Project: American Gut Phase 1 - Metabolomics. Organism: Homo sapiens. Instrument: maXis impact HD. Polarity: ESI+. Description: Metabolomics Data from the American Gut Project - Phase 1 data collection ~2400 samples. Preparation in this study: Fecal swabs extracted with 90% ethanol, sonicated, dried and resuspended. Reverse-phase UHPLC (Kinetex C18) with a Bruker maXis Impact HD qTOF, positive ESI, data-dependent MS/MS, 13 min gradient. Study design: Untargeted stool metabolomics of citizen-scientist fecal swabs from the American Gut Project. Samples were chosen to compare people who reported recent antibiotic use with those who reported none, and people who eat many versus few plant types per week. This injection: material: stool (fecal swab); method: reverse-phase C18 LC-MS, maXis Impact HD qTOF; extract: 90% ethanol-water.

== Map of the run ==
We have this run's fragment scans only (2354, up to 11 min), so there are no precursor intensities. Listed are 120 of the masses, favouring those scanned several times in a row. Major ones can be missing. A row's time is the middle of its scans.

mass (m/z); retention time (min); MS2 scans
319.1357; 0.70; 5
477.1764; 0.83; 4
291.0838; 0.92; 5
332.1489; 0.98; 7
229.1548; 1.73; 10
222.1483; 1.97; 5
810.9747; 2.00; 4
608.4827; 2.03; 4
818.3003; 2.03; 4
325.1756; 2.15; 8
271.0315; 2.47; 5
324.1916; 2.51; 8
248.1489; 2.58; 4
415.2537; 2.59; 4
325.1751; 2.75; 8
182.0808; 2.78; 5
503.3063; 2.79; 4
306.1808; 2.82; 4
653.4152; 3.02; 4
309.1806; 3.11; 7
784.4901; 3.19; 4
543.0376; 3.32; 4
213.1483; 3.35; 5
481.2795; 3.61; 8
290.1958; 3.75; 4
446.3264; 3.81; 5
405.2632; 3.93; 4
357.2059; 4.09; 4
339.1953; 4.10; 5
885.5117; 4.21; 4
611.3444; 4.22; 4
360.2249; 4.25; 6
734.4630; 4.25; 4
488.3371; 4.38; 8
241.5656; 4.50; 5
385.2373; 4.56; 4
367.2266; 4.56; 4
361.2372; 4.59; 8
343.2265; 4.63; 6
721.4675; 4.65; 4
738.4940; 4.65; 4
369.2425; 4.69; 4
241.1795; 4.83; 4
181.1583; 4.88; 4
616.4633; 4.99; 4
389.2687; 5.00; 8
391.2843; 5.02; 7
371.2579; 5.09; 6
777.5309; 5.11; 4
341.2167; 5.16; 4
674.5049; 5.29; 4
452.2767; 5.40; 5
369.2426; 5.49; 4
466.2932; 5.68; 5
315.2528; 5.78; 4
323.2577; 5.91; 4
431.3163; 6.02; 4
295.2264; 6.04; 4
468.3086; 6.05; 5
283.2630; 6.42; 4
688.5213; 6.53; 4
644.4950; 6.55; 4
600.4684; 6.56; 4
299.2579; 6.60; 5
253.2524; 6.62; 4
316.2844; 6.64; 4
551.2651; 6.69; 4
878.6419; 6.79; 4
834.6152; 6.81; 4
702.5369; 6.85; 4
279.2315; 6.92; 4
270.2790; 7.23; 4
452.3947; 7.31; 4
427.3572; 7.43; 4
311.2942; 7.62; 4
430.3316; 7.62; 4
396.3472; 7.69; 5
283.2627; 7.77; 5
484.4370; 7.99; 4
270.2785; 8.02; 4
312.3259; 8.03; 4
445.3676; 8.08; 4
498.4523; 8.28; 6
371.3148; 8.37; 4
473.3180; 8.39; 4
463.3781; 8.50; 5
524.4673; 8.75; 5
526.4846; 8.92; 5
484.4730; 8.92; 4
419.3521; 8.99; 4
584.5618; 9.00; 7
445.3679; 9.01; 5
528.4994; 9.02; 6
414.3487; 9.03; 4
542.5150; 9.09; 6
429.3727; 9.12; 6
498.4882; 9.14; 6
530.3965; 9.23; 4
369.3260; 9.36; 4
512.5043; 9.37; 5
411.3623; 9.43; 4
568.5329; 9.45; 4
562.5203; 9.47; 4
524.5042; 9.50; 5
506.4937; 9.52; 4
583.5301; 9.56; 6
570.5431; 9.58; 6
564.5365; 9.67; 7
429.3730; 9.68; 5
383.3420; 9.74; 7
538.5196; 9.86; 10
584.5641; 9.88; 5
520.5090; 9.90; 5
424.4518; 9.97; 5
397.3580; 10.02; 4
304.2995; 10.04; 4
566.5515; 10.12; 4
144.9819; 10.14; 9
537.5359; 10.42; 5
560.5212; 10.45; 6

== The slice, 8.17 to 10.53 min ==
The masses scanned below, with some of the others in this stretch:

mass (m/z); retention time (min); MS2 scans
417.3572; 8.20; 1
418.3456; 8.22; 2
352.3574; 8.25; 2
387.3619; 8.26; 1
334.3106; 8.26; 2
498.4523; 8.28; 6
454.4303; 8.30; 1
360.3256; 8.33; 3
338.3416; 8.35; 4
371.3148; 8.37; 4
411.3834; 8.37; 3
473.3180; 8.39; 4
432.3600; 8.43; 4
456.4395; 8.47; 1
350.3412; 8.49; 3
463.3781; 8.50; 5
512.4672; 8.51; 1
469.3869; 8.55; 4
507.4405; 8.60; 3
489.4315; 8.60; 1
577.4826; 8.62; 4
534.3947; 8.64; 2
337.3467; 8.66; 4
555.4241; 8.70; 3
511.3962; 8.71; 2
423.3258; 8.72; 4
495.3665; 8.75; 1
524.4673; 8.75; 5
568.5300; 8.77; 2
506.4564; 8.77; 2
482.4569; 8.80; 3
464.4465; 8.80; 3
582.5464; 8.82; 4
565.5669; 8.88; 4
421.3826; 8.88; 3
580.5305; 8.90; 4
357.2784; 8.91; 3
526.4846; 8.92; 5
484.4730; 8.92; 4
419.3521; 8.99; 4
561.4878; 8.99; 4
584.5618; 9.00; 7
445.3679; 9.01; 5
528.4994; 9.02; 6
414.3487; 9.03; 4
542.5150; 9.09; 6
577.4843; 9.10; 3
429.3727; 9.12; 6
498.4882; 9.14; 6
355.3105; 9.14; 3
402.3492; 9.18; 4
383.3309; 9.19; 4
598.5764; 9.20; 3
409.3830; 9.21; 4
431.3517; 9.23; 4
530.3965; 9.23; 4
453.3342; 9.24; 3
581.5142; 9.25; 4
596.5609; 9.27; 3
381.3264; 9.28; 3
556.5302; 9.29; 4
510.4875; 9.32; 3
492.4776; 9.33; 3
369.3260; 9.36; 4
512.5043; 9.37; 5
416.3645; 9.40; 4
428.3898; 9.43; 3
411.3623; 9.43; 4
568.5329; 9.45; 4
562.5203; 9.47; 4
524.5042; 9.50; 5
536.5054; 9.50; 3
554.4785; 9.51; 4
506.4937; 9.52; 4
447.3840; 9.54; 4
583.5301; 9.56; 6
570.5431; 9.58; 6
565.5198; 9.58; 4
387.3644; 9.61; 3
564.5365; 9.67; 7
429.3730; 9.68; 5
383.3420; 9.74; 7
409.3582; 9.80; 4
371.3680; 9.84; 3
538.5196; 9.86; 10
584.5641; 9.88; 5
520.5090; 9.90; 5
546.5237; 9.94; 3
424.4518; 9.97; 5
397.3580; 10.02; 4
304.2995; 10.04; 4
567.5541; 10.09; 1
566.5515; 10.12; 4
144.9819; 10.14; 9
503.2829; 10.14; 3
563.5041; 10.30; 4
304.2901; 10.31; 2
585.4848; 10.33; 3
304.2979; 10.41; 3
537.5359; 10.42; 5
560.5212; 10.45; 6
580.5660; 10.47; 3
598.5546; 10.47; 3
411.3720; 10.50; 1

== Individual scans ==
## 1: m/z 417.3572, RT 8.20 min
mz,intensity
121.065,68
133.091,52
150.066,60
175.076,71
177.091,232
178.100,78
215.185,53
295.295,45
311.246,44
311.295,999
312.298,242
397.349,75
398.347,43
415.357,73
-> Fragment formulas: 311.295 C20H39O2+, 121.065 C8H9O+. C24H49O5+; most likely C24H48O5 as [M+H]+. No structure assigned.
Possible structures for C24H48O5 [M+H]+ (probability):
- 2-[2-(2-hydroxyethoxy)ethoxy]ethyl 16-methylheptadecanoate, CC(C)CCCCCCCCCCCCCCC(=O)OCCOCCOCCO, p=0.21
- 2-[2-(2-hydroxyethoxy)ethoxy]ethyl octadecanoate, CCCCCCCCCCCCCCCCCC(=O)OCCOCCOCCO, p=0.19
- 2-[2-(2-hydroxyethoxy)ethoxy]ethyl 2-octyldecanoate, CCCCCCCCC(CCCCCCCC)C(=O)OCCOCCOCCO, p=0.07
- something else, p=0.53

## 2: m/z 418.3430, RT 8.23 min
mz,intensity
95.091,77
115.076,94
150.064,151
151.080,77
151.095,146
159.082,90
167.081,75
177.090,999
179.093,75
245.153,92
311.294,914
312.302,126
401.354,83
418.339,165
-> By mass alone: 167.081 C8H11N2O2+, 115.076 C6H11O2+. Tentative formulas, best first: C25H44N3O2+ 0.12.

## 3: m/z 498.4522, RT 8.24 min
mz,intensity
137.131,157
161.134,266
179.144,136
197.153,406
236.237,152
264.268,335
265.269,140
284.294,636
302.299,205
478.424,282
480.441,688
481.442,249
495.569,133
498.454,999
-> Losses from the precursor: H2O to 480.441. Tentative formulas, best first: C30H60NO4+ 0.90. The first would be C30H59NO4 as [M+H]+. If C30H60NO4+: fragment formulas: 480.441 C30H58NO3+, 284.294 C18H38NO+, 264.268 C18H34N+, 236.237 C16H30N+, 197.153 C12H21O2+, 137.131 C10H17+.

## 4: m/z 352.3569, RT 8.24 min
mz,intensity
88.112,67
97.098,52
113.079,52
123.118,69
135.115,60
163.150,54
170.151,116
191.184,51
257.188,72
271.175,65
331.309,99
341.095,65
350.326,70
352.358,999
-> Best ion formula, uncertain: C23H46NO+. Another ion of the same compound would help confirm this.

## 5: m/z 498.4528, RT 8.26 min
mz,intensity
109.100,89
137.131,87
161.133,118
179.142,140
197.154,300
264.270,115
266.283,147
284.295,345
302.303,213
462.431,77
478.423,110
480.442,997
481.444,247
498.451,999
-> Losses from the precursor: H2O to 480.442. Best ion formula, uncertain: C30H60NO4+. Class: Sphingolipids.

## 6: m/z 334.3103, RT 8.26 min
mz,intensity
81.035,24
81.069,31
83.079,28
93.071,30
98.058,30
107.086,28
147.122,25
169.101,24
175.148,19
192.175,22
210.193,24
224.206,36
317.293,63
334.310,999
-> Peaks explained: 93.071 C7H9+, 81.069 C6H9+. Best ion formula, uncertain: C22H40NO+.

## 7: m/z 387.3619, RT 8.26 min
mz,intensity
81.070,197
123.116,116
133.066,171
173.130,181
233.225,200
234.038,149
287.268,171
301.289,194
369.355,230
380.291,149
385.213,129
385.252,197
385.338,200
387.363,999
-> Peaks explained: 301.289 C22H37+, 233.225 C17H29+, 123.116 C9H15+, 81.070 C6H9+. Best ion formula, uncertain: C27H47O+.

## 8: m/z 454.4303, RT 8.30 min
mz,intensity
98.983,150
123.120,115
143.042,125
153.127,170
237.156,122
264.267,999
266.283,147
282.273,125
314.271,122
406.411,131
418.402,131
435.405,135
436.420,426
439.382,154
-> Losses from the precursor: H2O to 436.420. By mass alone: 153.127 C10H17O+.

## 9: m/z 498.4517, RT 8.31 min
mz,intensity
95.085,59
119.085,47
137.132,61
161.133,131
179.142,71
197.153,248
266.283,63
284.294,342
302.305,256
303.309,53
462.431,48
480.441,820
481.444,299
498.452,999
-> Losses from the precursor: H2O to 480.441. Fragment formulas: 480.441 C30H58NO3+, 302.305 C18H40NO2+, 284.294 C18H38NO+. Best ion formula, uncertain: C30H60NO4+. Class: Sphingolipids.

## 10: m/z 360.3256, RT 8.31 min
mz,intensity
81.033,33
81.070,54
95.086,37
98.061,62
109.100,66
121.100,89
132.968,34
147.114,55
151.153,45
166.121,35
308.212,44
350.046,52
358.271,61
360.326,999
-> Best ion formula, uncertain: C24H42NO+. This spectrum alone may not be enough to confirm it.

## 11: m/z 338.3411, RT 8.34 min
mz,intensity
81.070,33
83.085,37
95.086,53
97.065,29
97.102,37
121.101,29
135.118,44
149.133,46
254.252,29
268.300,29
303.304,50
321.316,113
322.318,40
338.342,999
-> Losses from the precursor: NH3 to 321.316, H2O + NH3 to 303.304. Peaks explained: 321.316 C22H41O+, 303.304 C22H39+, 95.086 C7H11+, 83.085 C6H11+. C22H44NO+; most likely C22H43NO as [M+H]+. No structure assigned.

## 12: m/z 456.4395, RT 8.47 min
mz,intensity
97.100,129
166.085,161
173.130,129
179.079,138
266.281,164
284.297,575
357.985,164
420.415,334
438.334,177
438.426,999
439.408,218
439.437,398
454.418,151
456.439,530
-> Best ion formula, uncertain: C28H58NO3+.

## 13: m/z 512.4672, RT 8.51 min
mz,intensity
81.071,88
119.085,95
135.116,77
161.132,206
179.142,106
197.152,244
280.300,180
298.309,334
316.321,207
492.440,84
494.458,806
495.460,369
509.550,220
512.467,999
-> Fragment formulas: 494.458 C31H60NO3+, 298.309 C19H40NO+. The ion is C31H62NO4+.

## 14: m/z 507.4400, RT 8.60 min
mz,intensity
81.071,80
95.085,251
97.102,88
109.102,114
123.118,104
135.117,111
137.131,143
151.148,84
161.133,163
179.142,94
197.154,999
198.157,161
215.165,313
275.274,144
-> Best ion formula, uncertain: C32H59O4+.

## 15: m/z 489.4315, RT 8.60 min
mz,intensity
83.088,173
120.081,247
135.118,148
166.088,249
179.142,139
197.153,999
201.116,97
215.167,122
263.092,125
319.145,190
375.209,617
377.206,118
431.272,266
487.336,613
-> By mass alone: 120.081 C8H10N+.

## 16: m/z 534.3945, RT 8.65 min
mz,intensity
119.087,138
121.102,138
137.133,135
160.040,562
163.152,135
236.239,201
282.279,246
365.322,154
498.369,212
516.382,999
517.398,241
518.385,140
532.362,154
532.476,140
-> Assigned ions: 516.382 C35H50NO2+, 160.040 C9H6NO2+. Best ion formula, uncertain: C35H52NO3+.

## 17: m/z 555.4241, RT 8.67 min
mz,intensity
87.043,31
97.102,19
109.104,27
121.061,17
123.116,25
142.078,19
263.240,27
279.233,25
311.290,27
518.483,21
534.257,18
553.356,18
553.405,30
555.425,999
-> The ion is C30H60NaO7+. A better scan would help confirm this.

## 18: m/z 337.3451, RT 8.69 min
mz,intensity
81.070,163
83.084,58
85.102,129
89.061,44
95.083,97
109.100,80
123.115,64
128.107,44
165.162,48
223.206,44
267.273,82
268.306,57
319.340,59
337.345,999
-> Best ion formula, uncertain: C23H45O+. A better scan would help confirm this.

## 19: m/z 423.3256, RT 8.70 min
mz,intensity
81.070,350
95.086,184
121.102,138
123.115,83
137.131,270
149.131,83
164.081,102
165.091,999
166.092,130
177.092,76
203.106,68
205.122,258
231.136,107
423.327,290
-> Fragments: 205.122 C13H17O2+, 165.091 C10H13O2+, 81.070 C6H9+. The ion is C29H43O2+. Class: Prenol lipids.

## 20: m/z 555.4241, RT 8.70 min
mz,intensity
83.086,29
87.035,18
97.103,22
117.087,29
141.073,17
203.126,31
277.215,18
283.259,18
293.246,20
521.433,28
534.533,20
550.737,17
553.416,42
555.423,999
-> The ion is C30H60NaO7+. A better scan would help confirm this.

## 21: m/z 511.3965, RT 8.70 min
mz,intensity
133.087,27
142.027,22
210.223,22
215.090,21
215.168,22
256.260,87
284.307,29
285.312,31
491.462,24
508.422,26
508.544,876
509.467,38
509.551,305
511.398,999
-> Best ion formula, uncertain: C28H56NaO6+. A better scan would help confirm this. Some main peaks are unassigned, so the spectrum may be mixed.

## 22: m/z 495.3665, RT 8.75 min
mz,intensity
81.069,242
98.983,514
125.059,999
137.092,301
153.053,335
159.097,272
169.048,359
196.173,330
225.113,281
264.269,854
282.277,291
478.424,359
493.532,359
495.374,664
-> No annotation.

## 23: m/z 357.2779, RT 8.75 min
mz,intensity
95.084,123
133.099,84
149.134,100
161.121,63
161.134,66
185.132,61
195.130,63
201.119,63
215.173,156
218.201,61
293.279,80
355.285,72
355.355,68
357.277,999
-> The ion is C24H37O2+. A better scan would help confirm this.

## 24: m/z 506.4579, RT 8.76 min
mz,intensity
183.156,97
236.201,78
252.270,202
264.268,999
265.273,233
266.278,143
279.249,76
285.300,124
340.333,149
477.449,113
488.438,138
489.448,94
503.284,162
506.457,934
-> Fragments: 264.268 C18H34N+, 236.201 C15H26NO+. Tentatively the lipid Cer 32:3;O2 (C32H59NO3, [M+H]+).

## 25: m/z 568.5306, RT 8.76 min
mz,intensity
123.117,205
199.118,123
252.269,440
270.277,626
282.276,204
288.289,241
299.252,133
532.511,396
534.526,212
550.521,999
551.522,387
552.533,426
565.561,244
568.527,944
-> Losses from the precursor: H2O to 550.521, 2 H2O to 532.511. Assigned product ions: 550.521 C35H68NO3+, 288.289 C17H38NO2+, 252.269 C17H34N+, 123.117 C9H15+. Tentatively the lipid Cer 35:1;O3 (C35H69NO4, [M+H]+).

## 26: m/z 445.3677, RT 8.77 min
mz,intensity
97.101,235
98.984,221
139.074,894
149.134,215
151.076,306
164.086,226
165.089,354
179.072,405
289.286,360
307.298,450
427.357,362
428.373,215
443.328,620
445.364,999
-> Losses from the precursor: H2O to 427.357. By mass alone: 97.101 C7H13+.

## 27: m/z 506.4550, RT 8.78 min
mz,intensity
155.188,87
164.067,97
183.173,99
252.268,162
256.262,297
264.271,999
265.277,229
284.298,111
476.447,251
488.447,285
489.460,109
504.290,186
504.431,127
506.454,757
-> Fragments: 488.447 C32H58NO2+, 476.447 C31H58NO2+, 256.262 C16H34NO+, 252.268 C17H34N+. Best ion formula, uncertain: C32H60NO3+.

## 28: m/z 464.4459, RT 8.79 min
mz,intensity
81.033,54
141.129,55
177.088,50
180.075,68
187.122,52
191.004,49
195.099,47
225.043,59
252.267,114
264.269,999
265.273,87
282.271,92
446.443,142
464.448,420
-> Fragment formulas: 264.269 C18H34N+, 81.033 C5H5O+. Best ion formula, uncertain: C30H58NO2+. Class: Sphingolipids.

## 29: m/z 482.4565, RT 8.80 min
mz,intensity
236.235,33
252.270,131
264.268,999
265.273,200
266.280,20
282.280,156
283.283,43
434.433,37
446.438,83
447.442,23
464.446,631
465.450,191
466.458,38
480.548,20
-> Assigned product ions: 464.446 C30H58NO2+, 282.280 C18H36NO+, 264.268 C18H34N+. Lipid: Cer 18:1;O2/12:0 (C30H59NO3, [M+H]+).

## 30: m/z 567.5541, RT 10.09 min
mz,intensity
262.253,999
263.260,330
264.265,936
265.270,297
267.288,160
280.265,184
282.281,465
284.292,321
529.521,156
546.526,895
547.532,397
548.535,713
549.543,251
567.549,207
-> Losses from the precursor: H2O to 549.543. The ion is C36H72NO3+. The selected precursor is its M+1 isotope peak.

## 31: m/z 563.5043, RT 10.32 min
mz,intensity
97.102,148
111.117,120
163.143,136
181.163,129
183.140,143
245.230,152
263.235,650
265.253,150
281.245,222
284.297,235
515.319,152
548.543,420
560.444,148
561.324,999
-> The ion is C36H67O4+. A better scan would help confirm this. Some main peaks are unassigned, so the spectrum may be mixed.

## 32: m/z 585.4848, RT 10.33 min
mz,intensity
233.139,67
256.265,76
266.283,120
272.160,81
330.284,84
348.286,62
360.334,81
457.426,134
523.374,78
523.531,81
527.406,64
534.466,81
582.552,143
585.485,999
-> Best ion formula, uncertain: C38H65O4+. A better scan would help confirm this.

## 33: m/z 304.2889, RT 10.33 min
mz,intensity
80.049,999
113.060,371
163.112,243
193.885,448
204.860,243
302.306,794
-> By mass alone: 80.049 C5H6N+.

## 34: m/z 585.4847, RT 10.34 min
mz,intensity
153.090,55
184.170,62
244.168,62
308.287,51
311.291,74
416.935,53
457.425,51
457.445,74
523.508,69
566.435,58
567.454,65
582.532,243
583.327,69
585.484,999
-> Best ion formula, uncertain: C38H65O4+. A better scan would help confirm this.

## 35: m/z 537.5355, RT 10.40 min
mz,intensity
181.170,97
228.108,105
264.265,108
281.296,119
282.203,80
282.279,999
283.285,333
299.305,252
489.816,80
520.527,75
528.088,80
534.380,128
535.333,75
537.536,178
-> Fragment formulas: 299.305 C18H39N2O+, 282.279 C18H36NO+. C34H69N2O2+; most likely C34H68N2O2 as [M+H]+. No structure assigned. Class: Fatty Acyls.
Possible structures for C34H68N2O2 [M+H]+ (probability):
- N-[2-(hexadecanoylamino)ethyl]hexadecanamide, CCCCCCCCCCCCCCCC(=O)NCCNC(=O)CCCCCCCCCCCCCCC, p=0.21
- 2-hexyl-N-[2-(2-hexyldecanoylamino)ethyl]decanamide, CCCCCCCCC(CCCCCC)C(=O)NCCNC(=O)C(CCCCCC)CCCCCCCC, p=0.05
- something else, p=0.74

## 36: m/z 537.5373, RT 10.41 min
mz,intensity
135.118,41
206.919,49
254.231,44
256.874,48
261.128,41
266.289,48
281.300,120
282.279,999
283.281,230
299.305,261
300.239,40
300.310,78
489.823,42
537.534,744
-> Tentatively N-[2-(hexadecanoylamino)ethyl]hexadecanamide, CCCCCCCCCCCCCCCC(=O)NCCNC(=O)CCCCCCCCCCCCCCC or a related isomer (C34H68N2O2, [M+H]+). Class: Fatty Acyls. A better scan would help confirm this.

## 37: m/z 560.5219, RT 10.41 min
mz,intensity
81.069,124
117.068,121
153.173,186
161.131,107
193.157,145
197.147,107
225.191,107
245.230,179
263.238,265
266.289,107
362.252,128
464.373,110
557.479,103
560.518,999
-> No annotation.

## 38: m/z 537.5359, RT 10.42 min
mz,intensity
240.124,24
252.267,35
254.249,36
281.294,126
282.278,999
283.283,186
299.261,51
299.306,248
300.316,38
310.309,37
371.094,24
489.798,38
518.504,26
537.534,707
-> Tentatively N-[2-(hexadecanoylamino)ethyl]hexadecanamide, CCCCCCCCCCCCCCCC(=O)NCCNC(=O)CCCCCCCCCCCCCCC or a related isomer (C34H68N2O2, [M+H]+). Class: Fatty Acyls. A better scan would help confirm this.

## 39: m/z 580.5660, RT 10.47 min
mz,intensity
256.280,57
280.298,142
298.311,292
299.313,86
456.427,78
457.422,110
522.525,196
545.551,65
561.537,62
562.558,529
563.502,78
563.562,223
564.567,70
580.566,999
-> Assigned product ions: 522.525 C34H68NO2+, 298.311 C19H40NO+, 280.298 C19H38N+. The ion is C37H74NO3+.

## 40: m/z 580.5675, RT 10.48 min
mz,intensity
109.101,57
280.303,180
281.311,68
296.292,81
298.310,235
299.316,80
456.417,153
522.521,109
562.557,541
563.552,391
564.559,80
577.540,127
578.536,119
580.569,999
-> Losses from the precursor: H2O to 562.557. Fragments: 562.557 C37H72NO2+, 298.310 C19H40NO+. Likely the lipid Cer 37:1;O2 (C37H73NO3, [M+H]+).

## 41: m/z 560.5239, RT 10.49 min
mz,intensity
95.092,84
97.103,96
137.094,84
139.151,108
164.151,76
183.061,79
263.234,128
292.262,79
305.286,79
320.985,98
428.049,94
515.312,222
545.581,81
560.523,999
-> Not annotated.

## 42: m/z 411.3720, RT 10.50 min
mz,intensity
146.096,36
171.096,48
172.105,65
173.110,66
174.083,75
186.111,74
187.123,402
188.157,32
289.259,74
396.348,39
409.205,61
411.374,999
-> Peaks explained: 187.123 C12H15N2+, 146.096 C10H12N+. Best ion formula, uncertain: C28H47N2+.

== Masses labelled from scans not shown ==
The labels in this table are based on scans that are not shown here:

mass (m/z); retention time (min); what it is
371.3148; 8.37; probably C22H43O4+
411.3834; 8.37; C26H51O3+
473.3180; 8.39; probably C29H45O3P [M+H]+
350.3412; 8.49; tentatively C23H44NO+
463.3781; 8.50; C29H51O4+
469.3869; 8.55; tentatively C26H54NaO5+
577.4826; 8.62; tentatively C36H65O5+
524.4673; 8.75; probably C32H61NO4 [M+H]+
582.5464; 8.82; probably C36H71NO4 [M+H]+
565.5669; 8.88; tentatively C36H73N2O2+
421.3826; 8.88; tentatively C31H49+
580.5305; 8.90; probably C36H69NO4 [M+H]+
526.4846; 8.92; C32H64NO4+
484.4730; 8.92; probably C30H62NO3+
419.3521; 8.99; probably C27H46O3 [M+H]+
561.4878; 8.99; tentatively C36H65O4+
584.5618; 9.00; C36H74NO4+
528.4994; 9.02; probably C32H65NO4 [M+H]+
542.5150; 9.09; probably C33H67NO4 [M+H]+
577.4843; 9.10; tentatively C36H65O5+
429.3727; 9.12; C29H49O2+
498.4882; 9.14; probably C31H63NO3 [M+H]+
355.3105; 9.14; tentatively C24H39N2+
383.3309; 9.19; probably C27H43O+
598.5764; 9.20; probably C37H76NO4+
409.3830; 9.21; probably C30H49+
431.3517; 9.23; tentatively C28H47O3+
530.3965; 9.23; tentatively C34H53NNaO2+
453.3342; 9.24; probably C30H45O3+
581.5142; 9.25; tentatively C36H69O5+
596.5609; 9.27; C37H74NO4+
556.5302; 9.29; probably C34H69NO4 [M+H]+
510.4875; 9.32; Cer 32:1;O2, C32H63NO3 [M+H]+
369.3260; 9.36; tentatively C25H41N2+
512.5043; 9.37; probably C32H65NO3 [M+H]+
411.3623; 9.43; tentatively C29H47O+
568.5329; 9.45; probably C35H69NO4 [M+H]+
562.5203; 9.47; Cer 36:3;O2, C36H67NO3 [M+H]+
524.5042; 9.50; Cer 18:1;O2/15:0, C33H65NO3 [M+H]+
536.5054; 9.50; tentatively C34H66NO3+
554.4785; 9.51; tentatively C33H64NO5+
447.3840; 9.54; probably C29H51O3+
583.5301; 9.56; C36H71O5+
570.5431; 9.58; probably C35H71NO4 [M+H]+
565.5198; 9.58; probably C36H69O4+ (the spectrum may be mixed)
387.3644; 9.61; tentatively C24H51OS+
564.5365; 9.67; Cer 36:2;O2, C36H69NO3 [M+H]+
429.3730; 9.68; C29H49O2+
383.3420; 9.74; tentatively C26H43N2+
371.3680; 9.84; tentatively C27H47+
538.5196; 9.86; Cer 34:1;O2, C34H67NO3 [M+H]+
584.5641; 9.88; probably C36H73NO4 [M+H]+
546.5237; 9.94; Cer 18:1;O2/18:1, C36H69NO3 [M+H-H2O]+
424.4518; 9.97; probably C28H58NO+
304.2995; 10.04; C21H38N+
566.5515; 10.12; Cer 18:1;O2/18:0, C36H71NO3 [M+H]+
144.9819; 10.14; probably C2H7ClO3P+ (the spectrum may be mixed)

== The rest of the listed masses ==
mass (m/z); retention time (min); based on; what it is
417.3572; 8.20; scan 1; probably C24H48O5 [M+H]+
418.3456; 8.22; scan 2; not assigned
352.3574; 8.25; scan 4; tentatively C23H46NO+
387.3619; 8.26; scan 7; tentatively C27H47O+
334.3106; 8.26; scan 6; tentatively C22H40NO+
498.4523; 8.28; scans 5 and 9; tentatively C30H60NO4+
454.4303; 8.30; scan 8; not assigned
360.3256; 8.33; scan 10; tentatively C24H42NO+
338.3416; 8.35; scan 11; probably C22H43NO [M+H]+
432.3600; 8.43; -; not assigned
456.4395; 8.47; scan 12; tentatively C28H58NO3+
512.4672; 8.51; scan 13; C31H62NO4+
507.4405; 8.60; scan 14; tentatively C32H59O4+
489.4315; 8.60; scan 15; not assigned
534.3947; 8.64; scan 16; tentatively C35H52NO3+
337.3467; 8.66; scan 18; tentatively C23H45O+
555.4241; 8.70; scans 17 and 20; probably C30H60NaO7+
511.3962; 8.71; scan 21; tentatively C28H56NaO6+ (the spectrum may be mixed)
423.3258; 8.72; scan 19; C29H43O2+
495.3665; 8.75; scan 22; not assigned
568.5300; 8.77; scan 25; tentatively Cer 35:1;O3, C35H69NO4 [M+H]+
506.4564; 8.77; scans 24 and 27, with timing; tentatively Cer 32:3;O2, C32H59NO3 [M+H]+, though it may just be [M+H-H2O]+ of the molecule that gives 524.4673 (C32H61NO4)
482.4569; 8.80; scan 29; Cer 18:1;O2/12:0, C30H59NO3 [M+H]+
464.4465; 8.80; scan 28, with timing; probably [M+H-H2O]+ of the molecule that gives 482.4569 (Cer 18:1;O2/12:0)
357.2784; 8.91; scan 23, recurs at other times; probably C24H37O2+ (perhaps background, or a peak's tail)
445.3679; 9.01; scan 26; not assigned
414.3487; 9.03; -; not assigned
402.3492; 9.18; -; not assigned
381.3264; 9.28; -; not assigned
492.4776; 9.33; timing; probably [M+H-H2O]+ of the molecule that gives 510.4875 (Cer 32:1;O2)
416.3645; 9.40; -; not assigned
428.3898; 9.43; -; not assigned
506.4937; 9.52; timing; probably [M+H-H2O]+ of the molecule that gives 524.5042 (Cer 18:1;O2/15:0)
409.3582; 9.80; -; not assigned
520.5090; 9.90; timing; probably [M+H-H2O]+ of the molecule that gives 538.5196 (Cer 34:1;O2)
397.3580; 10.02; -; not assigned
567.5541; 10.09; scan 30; perhaps an isotope peak of C36H72NO3+
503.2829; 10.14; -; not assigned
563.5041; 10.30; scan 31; probably C36H67O4+ (the spectrum may be mixed)
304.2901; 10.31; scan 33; not assigned
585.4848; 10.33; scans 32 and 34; tentatively C38H65O4+
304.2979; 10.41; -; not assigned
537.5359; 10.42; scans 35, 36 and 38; tentatively N-[2-(hexadecanoylamino)ethyl]hexadecanamide or an isomer, C34H68N2O2 [M+H]+, usually a lab contaminant
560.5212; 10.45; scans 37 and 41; not assigned
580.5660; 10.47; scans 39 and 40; likely Cer 37:1;O2, C37H73NO3 [M+H]+
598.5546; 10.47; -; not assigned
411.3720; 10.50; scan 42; tentatively C28H47N2+

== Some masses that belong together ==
- At 8.80 min, 2 masses probably come from one molecule, Cer 18:1;O2/12:0 (C30H59NO3): 482.4569 [M+H]+ and 464.4465 [M+H-H2O]+.
- At 9.32 min, 2 masses probably come from one molecule, Cer 32:1;O2 (C32H63NO3): 510.4875 [M+H]+ and 492.4776 [M+H-H2O]+.
- At 9.50 min, 2 masses probably come from one molecule, Cer 18:1;O2/15:0 (C33H65NO3): 524.5042 [M+H]+ and 506.4937 [M+H-H2O]+.
- At 9.86 min, 2 masses probably come from one molecule, Cer 34:1;O2 (C34H67NO3): 538.5196 [M+H]+ and 520.5090 [M+H-H2O]+.